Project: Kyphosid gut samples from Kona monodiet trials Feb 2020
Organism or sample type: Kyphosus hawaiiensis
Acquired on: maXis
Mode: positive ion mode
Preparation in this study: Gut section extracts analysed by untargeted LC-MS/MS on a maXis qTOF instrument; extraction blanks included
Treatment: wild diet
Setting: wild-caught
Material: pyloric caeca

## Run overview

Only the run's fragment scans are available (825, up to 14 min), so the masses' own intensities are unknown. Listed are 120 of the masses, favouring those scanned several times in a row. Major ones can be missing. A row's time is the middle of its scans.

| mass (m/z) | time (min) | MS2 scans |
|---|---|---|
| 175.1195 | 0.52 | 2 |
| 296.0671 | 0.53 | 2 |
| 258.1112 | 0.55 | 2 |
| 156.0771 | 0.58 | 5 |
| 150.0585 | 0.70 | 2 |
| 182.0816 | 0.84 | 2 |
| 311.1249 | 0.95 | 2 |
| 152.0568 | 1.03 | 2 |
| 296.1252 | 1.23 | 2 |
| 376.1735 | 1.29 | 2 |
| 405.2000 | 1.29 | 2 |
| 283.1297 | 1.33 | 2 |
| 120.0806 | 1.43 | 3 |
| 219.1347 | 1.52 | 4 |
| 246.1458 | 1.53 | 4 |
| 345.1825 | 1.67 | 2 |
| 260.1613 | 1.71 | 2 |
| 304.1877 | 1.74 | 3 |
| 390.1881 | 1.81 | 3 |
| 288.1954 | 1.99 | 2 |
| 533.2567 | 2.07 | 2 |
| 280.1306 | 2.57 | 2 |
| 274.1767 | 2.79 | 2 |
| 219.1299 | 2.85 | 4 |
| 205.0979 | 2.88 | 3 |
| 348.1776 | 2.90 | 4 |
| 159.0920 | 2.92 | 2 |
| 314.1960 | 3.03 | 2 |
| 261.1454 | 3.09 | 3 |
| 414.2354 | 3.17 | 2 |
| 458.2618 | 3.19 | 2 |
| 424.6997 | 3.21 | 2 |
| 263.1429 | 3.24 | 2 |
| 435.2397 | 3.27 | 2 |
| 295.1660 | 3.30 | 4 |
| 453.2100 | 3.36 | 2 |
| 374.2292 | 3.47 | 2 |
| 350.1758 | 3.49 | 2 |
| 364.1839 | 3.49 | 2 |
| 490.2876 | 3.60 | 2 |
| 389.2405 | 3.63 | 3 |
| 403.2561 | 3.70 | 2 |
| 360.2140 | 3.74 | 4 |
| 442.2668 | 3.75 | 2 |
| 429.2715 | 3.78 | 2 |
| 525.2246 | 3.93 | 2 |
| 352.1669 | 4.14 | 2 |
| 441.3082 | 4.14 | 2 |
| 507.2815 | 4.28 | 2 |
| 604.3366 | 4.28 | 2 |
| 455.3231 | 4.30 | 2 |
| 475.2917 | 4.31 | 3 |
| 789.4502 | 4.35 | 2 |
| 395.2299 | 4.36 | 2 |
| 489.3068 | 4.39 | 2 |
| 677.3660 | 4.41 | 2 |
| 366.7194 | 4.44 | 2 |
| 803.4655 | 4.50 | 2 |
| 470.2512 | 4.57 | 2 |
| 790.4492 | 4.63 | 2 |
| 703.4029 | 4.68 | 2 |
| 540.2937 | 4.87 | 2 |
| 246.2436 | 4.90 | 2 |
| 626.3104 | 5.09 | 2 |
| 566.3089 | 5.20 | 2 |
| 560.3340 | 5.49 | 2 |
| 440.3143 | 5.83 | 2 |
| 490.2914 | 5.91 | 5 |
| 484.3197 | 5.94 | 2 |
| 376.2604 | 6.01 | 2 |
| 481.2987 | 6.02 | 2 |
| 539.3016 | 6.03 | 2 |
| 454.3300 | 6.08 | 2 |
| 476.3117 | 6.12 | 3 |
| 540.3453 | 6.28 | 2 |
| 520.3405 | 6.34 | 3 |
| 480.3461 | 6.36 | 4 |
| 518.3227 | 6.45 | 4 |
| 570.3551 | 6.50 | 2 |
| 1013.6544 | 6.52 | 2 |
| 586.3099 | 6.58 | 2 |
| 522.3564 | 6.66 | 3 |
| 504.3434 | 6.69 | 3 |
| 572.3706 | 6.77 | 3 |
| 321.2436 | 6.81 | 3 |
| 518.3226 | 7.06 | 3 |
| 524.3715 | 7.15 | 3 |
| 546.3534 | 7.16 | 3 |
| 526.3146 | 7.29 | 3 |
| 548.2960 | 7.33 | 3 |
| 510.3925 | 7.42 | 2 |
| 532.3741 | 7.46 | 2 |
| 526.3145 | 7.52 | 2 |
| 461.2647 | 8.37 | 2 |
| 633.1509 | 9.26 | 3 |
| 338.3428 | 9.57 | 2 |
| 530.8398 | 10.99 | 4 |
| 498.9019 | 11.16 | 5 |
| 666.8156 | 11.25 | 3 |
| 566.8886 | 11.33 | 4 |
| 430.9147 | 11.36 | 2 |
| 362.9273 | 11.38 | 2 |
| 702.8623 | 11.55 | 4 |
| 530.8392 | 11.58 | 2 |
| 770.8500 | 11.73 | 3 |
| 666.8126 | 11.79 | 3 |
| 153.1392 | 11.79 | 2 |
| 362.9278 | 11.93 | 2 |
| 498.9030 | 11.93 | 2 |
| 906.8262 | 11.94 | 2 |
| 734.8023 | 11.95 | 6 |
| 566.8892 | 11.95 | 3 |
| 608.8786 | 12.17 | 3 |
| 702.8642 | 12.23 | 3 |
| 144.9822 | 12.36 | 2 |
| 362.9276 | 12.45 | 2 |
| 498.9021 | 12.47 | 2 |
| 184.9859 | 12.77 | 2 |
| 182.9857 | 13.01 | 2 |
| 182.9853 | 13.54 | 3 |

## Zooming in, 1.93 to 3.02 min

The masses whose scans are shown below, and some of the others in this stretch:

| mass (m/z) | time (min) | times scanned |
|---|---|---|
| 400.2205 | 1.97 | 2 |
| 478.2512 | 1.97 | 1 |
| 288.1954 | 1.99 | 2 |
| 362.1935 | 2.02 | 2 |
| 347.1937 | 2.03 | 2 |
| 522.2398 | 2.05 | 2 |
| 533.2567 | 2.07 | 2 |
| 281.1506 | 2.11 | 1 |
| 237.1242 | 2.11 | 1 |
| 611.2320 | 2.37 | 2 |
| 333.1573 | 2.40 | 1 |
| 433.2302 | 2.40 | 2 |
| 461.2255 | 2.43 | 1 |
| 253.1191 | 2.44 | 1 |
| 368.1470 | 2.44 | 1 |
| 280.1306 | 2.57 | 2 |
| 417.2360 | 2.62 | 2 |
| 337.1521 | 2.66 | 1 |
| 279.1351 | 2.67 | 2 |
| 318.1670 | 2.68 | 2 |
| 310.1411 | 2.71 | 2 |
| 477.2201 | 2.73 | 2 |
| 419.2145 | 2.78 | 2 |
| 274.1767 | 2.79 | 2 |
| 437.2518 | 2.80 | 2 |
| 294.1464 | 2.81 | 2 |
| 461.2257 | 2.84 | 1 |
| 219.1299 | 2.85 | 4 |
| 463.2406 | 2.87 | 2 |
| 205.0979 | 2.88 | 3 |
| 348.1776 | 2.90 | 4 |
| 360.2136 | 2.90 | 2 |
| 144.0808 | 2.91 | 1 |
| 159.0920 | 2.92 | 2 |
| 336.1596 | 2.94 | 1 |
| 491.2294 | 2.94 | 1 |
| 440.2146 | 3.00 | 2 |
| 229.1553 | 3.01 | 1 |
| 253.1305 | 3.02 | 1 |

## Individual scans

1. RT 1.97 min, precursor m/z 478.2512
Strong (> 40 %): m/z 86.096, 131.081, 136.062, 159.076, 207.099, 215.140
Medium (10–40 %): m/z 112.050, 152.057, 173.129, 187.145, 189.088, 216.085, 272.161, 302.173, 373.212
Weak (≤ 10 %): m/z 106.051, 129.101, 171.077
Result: Small ions: 159.076 C6H11N2O3+, 131.081 C5H11N2O2+, 112.050 C4H6N3O+, 86.096 C5H12N+.

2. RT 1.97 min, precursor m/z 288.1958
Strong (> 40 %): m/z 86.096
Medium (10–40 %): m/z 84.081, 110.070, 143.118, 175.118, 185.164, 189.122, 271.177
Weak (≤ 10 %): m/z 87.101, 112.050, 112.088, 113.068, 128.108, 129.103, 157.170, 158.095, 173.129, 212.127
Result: Best ion formula, uncertain: C18H26NO2+. The call may need more than this one scan. Much of the strong signal is not assigned to this ion.

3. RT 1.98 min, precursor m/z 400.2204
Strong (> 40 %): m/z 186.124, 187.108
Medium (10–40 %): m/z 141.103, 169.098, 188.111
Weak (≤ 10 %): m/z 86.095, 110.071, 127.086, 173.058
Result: Small ions: 141.103 C7H13N2O+, 127.086 C6H11N2O+, 86.095 C5H12N+.

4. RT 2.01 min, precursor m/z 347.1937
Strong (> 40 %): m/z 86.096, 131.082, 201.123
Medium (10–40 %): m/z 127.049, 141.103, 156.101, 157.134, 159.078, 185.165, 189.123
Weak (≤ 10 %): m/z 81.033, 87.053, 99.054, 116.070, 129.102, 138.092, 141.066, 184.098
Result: Ion C14H27N4O6+, likely [M+H]+ of C14H26N4O6; structure open. Confidence 0.88. Class: Polypeptides.
Annotated peaks: m/z 81.033 C5H5O+; m/z 86.096 C5H12N+; m/z 116.070 C5H10NO2+; m/z 127.049 C5H7N2O2+; m/z 129.102 C6H13N2O+; m/z 131.082 C5H11N2O2+; m/z 141.066 C6H9N2O2+; m/z 156.101 C8H14NO2+; m/z 185.165 C10H21N2O+; m/z 189.123 C8H17N2O3+; m/z 201.123 C9H17N2O3+

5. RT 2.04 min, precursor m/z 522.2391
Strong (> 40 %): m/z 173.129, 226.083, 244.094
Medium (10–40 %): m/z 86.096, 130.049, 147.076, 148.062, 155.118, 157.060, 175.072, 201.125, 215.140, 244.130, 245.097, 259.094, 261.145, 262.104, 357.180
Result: Small ions: 157.060 C6H9N2O3+, 155.118 C8H15N2O+, 130.049 C5H8NO3+, 86.096 C5H12N+.

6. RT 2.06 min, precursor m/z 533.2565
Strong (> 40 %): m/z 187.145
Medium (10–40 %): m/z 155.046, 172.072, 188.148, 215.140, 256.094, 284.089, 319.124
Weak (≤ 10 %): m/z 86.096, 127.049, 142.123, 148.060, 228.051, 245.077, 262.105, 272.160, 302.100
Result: Small ions: 142.123 C8H16NO+, 127.049 C5H7N2O2+, 86.096 C5H12N+.

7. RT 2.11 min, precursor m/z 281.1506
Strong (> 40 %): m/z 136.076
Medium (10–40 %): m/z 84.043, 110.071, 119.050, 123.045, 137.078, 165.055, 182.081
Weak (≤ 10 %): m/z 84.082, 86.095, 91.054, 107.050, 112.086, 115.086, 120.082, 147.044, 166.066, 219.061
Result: Ion C14H21N2O4+, likely [M+H]+ of C14H20N2O4; structure open. Confidence 0.94. Class: Carboxylic acids and derivatives.
Ranked candidates for C14H20N2O4 [M+H]+: Val-Tyr, CC(C)C(N)C(=O)NC(Cc1ccc(O)cc1)C(=O)O, p=13%; 2-(5-aminopentanoylamino)-3-(4-hydroxyphenyl)propanoic acid, NCCCCC(=O)NC(Cc1ccc(O)cc1)C(=O)O, p=9%; Tyrosyl-Valine, CC(C)C(NC(=O)C(N)Cc1ccc(O)cc1)C(=O)O, p=6%; something else, p=72%
Annotated peaks: m/z 84.043 C4H6NO+; m/z 91.054 C7H7+; m/z 115.086 C5H11N2O+; m/z 119.050 C8H7O+; m/z 123.045 C7H7O2+; m/z 136.076 C8H10NO+; m/z 147.044 C9H7O2+; m/z 165.055 C9H9O3+; m/z 182.081 C9H12NO3+ loss of C5H9NO

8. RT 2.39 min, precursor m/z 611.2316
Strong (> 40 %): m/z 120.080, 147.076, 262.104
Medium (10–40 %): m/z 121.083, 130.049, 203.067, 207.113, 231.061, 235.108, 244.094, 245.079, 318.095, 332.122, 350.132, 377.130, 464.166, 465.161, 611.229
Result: Small ions: 147.076 C5H11N2O3+, 130.049 C5H8NO3+, 120.080 C8H10N+.

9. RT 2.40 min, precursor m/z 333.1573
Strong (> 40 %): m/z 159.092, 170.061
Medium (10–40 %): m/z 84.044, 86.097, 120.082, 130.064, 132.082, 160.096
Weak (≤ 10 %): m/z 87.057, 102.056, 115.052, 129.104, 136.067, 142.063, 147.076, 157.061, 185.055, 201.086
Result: Tentatively tryptophylglutamine, NC(=O)CCC(NC(=O)C(N)Cc1c[nH]c2ccccc12)C(=O)O or a related isomer (C16H20N4O4, [M+H]+). Confidence 0.51. Class: Carboxylic acids and derivatives.
Annotated peaks: m/z 84.044 C4H6NO+; m/z 86.097 C5H12N+; m/z 102.056 C4H8NO2+; m/z 120.082 C8H10N+; m/z 130.064 C9H8N+; m/z 147.076 C5H11N2O3+; m/z 157.061 C6H9N2O3+; m/z 159.092 C10H11N2+; m/z 185.055 C7H9N2O4+; m/z 201.086 C8H13N2O4+

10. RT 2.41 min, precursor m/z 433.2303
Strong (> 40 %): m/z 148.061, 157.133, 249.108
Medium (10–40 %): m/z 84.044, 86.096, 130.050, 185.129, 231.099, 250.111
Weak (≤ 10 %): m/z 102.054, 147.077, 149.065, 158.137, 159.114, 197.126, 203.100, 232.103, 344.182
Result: Ion C18H33N4O8+, likely [M+H]+ of C18H32N4O8; structure open. Confidence 0.98.
Annotated peaks: m/z 84.044 C4H6NO+; m/z 86.096 C5H12N+; m/z 102.054 C4H8NO2+; m/z 130.050 C5H8NO3+; m/z 148.061 C5H10NO4+; m/z 157.133 C8H17N2O+; m/z 185.129 C9H17N2O2+; m/z 231.099 C12H13N3O2+•; m/z 249.108 C9H17N2O6+

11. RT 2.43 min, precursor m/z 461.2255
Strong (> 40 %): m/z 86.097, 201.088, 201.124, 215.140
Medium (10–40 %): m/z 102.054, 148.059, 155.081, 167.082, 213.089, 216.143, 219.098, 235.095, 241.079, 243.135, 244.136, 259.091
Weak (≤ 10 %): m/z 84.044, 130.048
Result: Best ion formula, uncertain: C19H33N4O9+. Confidence 0.56.
Ranked candidates for C19H32N4O9 [M+H]+: CCC(C)C(N)C(=O)NC(CCC(=O)O)C(=O)NC(C(=O)NC(C=O)CC(=O)O)C(C)O, p=15%; something else, p=85%
Annotated peaks: m/z 84.044 C4H6NO+; m/z 86.097 C5H12N+; m/z 102.054 C4H8NO2+; m/z 148.059 C5H10NO4+; m/z 155.081 C7H11N2O2+; m/z 167.082 C8H11N2O2+; m/z 201.124 C9H17N2O3+; m/z 213.089 C12H11N3O+•; m/z 215.140 C10H19N2O3+; m/z 219.098 C8H15N2O5+; m/z 243.135 C14H17N3O+•; m/z 259.091 C10H15N2O6+

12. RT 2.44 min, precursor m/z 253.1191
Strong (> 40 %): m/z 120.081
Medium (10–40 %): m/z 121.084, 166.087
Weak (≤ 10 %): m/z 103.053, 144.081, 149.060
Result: Tentatively Ser-phe, NC(CO)C(=O)NC(Cc1ccccc1)C(=O)O or a related isomer (C12H16N2O4, [M+H]+). Confidence 0.68.
Annotated peaks: m/z 120.081 C8H10N+; m/z 144.081 C10H10N+; m/z 149.060 C9H9O2+; m/z 166.087 C9H12NO2+ loss of C3H5NO2

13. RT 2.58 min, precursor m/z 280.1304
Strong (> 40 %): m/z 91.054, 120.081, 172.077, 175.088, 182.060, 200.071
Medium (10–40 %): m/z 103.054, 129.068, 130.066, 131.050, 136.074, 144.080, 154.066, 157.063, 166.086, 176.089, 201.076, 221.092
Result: Small ions: 144.080 C10H10N+, 130.066 C9H8N+, 120.081 C8H10N+, 103.054 C8H7+, 91.054 C7H7+.

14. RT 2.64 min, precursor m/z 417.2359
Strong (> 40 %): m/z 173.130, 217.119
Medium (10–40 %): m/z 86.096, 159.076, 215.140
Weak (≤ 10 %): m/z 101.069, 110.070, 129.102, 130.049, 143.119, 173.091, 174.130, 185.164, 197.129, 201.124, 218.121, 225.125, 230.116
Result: Ion C18H33N4O7+, likely [M+H]+ of C18H32N4O7; structure open. Confidence 0.94.
Annotated peaks: m/z 86.096 C5H12N+; m/z 129.102 C6H13N2O+; m/z 130.049 C5H8NO3+; m/z 143.119 C7H15N2O+; m/z 159.076 C6H11N2O3+; m/z 173.091 C7H13N2O3+; m/z 185.164 C10H21N2O+; m/z 197.129 C10H17N2O2+; m/z 201.124 C9H17N2O3+; m/z 215.140 C10H19N2O3+; m/z 217.119 C12H15N3O+•

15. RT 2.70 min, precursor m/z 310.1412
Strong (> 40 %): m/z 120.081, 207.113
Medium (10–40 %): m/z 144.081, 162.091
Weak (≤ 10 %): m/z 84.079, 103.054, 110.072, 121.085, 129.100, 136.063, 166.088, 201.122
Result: [M+H]+ of C14H19N3O5; probably Ser-Phe-Gly, NC(CO)C(=O)NC(Cc1ccccc1)C(=O)NCC(=O)O or a near isomer. Confidence 0.74. Class: Polypeptides.
Annotated peaks: m/z 103.054 C8H7+; m/z 110.072 C5H8N3+; m/z 120.081 C8H10N+; m/z 144.081 C10H10N+; m/z 162.091 C10H12NO+; m/z 201.122 C9H17N2O3+; m/z 207.113 C11H15N2O2+

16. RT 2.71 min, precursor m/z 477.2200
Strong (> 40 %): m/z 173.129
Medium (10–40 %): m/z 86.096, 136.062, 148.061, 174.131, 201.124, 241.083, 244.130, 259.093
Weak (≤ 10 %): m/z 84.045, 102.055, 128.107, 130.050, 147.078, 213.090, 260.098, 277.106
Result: Ion C19H33N4O10+, likely [M+H]+ of C19H32N4O10; structure open. Confidence 0.92.
Annotated peaks: m/z 84.045 C4H6NO+; m/z 86.096 C5H12N+; m/z 102.055 C4H8NO2+; m/z 128.107 C7H14NO+; m/z 130.050 C5H8NO3+; m/z 136.062 C7H8N2O+•; m/z 148.061 C5H10NO4+; m/z 173.129 C8H17N2O2+; m/z 213.090 C14H13O2+; m/z 241.083 C10H13N2O5+; m/z 259.093 C10H15N2O6+

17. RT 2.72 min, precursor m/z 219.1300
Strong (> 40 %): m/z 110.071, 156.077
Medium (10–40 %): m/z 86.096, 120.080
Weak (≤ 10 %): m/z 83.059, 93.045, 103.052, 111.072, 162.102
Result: Possibly a dimer of the ion at 110.071.

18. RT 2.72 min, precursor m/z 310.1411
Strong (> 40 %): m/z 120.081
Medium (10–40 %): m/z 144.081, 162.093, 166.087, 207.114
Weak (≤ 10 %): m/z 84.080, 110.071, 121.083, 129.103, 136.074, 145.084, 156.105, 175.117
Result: [M+H]+ of C14H19N3O5; probably Ser-Phe-Gly, NC(CO)C(=O)NC(Cc1ccccc1)C(=O)NCC(=O)O or a near isomer. Confidence 0.73.
Annotated peaks: m/z 84.080 C5H10N+; m/z 110.071 C5H8N3+; m/z 120.081 C8H10N+; m/z 144.081 C10H10N+; m/z 166.087 C9H12NO2+; m/z 207.114 C11H15N2O2+

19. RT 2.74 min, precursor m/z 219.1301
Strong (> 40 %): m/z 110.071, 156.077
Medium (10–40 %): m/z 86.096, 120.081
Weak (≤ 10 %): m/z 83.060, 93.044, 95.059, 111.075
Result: Possibly a dimer of the ion at 110.071.

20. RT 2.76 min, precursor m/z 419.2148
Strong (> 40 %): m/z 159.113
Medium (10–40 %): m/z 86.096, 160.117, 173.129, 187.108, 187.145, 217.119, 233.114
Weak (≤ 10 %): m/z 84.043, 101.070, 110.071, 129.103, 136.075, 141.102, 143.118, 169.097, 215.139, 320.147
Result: Formula candidates: C17H31N4O8+ 0.13. Small ions: 159.113 C7H15N2O2+, 143.118 C7H15N2O+, 129.103 C6H13N2O+, 101.070 C4H9N2O+, 86.096 C5H12N+.

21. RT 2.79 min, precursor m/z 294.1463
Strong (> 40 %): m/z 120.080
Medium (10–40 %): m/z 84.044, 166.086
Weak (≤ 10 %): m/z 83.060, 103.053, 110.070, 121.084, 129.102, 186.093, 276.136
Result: [M+H]+ of C14H19N3O4; probably Gln-Phe, NC(=O)CCC(N)C(=O)NC(Cc1ccccc1)C(=O)O or a near isomer. Confidence 0.74.
Annotated peaks: m/z 83.060 C4H7N2+; m/z 84.044 C4H6NO+; m/z 120.080 C8H10N+; m/z 129.102 C6H13N2O+; m/z 166.086 C9H12NO2+

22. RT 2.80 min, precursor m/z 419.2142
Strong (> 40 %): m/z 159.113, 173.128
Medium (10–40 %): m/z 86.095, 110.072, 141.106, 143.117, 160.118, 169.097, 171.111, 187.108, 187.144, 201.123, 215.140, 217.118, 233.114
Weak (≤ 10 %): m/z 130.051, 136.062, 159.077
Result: Unknown.

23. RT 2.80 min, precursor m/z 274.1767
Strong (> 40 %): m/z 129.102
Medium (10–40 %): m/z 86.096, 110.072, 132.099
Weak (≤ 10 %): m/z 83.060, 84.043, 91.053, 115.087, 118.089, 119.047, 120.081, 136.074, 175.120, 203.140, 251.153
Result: Ion C12H24N3O4+, likely [M+H]+ of C12H23N3O4; structure open. This scan alone may not settle the call. Confidence 0.92.
Annotated peaks: m/z 83.060 C4H7N2+; m/z 84.043 C4H6NO+; m/z 86.096 C5H12N+; m/z 91.053 C7H7+; m/z 115.087 C5H11N2O+; m/z 120.081 C8H10N+; m/z 129.102 C6H13N2O+

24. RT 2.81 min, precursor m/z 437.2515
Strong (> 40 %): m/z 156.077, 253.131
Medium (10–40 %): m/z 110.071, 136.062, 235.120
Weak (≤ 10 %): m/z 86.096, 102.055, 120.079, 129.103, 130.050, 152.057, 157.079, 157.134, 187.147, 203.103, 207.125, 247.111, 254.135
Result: Ion C20H33N6O5+, likely [M+H]+ of C20H32N6O5; structure open. Confidence 0.92. Class: Polypeptides.
Ranked candidates for C20H32N6O5 [M+H]+: CCC(C)C(NC(=O)C(C)N)C(=O)N1CCCC1C(=O)NC(Cc1cnc[nH]1)C(=O)O (in silico), p=11%; CC(C)CC(NC(=O)C(C)N)C(=O)N1CCCC1C(=O)NC(Cc1cnc[nH]1)C(=O)O (in silico), p=7%; something else, p=82%
Annotated peaks: m/z 86.096 C5H12N+; m/z 102.055 C4H8NO2+; m/z 110.071 C5H8N3+; m/z 130.050 C5H8NO3+; m/z 136.062 C5H6N5+; m/z 152.057 C5H6N5O+; m/z 156.077 C6H10N3O2+; m/z 157.134 C8H17N2O+; m/z 187.147 C14H19+; m/z 253.131 C13H19NO4+•

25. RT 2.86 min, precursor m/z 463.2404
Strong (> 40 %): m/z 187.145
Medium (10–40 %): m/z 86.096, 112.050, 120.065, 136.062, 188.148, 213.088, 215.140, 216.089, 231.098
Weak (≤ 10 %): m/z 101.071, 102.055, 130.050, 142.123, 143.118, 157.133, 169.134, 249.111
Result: Ion C19H35N4O9+, likely [M+H]+ of C19H34N4O9; structure open. Confidence 0.96. Class: Polypeptides.
Ranked candidates for C19H34N4O9 [M+H]+: CCC(C)C(NC(=O)C(N)C(C)O)C(=O)NC(CCC(=O)O)C(=O)NC(C(=O)O)C(C)O (in silico), p=7%; CC(C)CC(NC(=O)C(N)C(C)O)C(=O)NC(CCC(=O)O)C(=O)NC(C(=O)O)C(C)O (in silico), p=6%; something else, p=87%
Annotated peaks: m/z 86.096 C5H12N+; m/z 101.071 C4H9N2O+; m/z 102.055 C4H8NO2+; m/z 112.050 C4H6N3O+; m/z 120.065 C4H10NO3+; m/z 130.050 C5H8NO3+; m/z 136.062 C7H8N2O+•; m/z 142.123 C8H16NO+; m/z 143.118 C7H15N2O+; m/z 157.133 C8H17N2O+; m/z 187.145 C9H19N2O2+; m/z 213.088 C12H11N3O+•; m/z 215.140 C13H17N3+•; m/z 216.089 C12H12N2O2+•; m/z 231.098 C9H15N2O5+; m/z 249.111 C14H17O4+

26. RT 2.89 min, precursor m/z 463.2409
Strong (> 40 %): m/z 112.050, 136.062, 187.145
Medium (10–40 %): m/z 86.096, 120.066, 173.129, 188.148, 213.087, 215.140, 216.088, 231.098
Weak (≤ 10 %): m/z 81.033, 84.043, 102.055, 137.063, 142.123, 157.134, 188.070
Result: Small ions: 157.134 C8H17N2O+, 142.123 C8H16NO+, 120.066 C4H10NO3+, 102.055 C4H8NO2+, 86.096 C5H12N+, 84.043 C4H6NO+.

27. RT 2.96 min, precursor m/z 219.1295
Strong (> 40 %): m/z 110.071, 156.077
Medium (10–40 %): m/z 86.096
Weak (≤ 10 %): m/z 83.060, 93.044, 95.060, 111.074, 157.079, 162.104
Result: Possibly a dimer of the ion at 110.071.

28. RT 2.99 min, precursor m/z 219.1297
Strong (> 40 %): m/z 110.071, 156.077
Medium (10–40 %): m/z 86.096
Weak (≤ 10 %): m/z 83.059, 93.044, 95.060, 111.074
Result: Possibly a dimer of the ion at 110.071.

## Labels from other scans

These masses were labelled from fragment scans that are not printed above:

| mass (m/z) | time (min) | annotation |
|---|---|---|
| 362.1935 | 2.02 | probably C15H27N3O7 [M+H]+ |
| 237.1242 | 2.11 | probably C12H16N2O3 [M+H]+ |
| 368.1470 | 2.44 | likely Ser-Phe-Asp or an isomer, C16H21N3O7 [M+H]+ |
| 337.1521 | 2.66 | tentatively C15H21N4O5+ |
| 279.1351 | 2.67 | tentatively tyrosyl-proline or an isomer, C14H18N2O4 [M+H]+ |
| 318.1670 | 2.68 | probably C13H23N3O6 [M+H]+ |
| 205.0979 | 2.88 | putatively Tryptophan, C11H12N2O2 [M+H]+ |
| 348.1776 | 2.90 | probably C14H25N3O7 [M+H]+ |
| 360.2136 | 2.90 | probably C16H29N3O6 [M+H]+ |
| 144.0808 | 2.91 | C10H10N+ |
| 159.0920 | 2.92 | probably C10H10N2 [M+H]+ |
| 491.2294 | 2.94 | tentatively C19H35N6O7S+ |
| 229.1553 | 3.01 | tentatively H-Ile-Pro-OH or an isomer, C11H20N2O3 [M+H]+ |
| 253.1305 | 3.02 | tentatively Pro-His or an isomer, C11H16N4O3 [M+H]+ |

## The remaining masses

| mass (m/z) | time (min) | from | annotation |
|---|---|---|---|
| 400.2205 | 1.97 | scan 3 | unknown |
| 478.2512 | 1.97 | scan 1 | unknown |
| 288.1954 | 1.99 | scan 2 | tentatively C18H26NO2+ (the spectrum may be mixed) |
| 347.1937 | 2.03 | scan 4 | probably C14H26N4O6 [M+H]+ |
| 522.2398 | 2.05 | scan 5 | unknown |
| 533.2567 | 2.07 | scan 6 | unknown |
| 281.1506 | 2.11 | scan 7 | probably C14H20N2O4 [M+H]+ |
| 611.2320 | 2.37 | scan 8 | unknown |
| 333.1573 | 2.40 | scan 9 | tentatively tryptophylglutamine or an isomer, C16H20N4O4 [M+H]+ |
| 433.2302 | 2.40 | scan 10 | probably C18H32N4O8 [M+H]+ |
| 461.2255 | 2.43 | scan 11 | tentatively C19H33N4O9+ |
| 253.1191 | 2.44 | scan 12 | tentatively Ser-phe or an isomer, C12H16N2O4 [M+H]+ |
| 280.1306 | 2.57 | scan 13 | unknown |
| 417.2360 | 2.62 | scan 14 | probably C18H32N4O7 [M+H]+ |
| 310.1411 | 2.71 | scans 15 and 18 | likely Ser-Phe-Gly or an isomer, C14H19N3O5 [M+H]+ |
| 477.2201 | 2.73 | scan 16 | probably C19H32N4O10 [M+H]+ |
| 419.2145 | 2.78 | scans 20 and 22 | unknown |
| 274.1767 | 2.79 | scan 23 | probably C12H23N3O4 [M+H]+ |
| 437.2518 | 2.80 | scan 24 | probably C20H32N6O5 [M+H]+ |
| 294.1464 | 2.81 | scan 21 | likely Gln-Phe or an isomer, C14H19N3O4 [M+H]+ |
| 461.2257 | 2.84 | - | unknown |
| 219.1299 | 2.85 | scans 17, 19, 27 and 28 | unknown |
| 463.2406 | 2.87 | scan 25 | probably C19H34N4O9 [M+H]+ |
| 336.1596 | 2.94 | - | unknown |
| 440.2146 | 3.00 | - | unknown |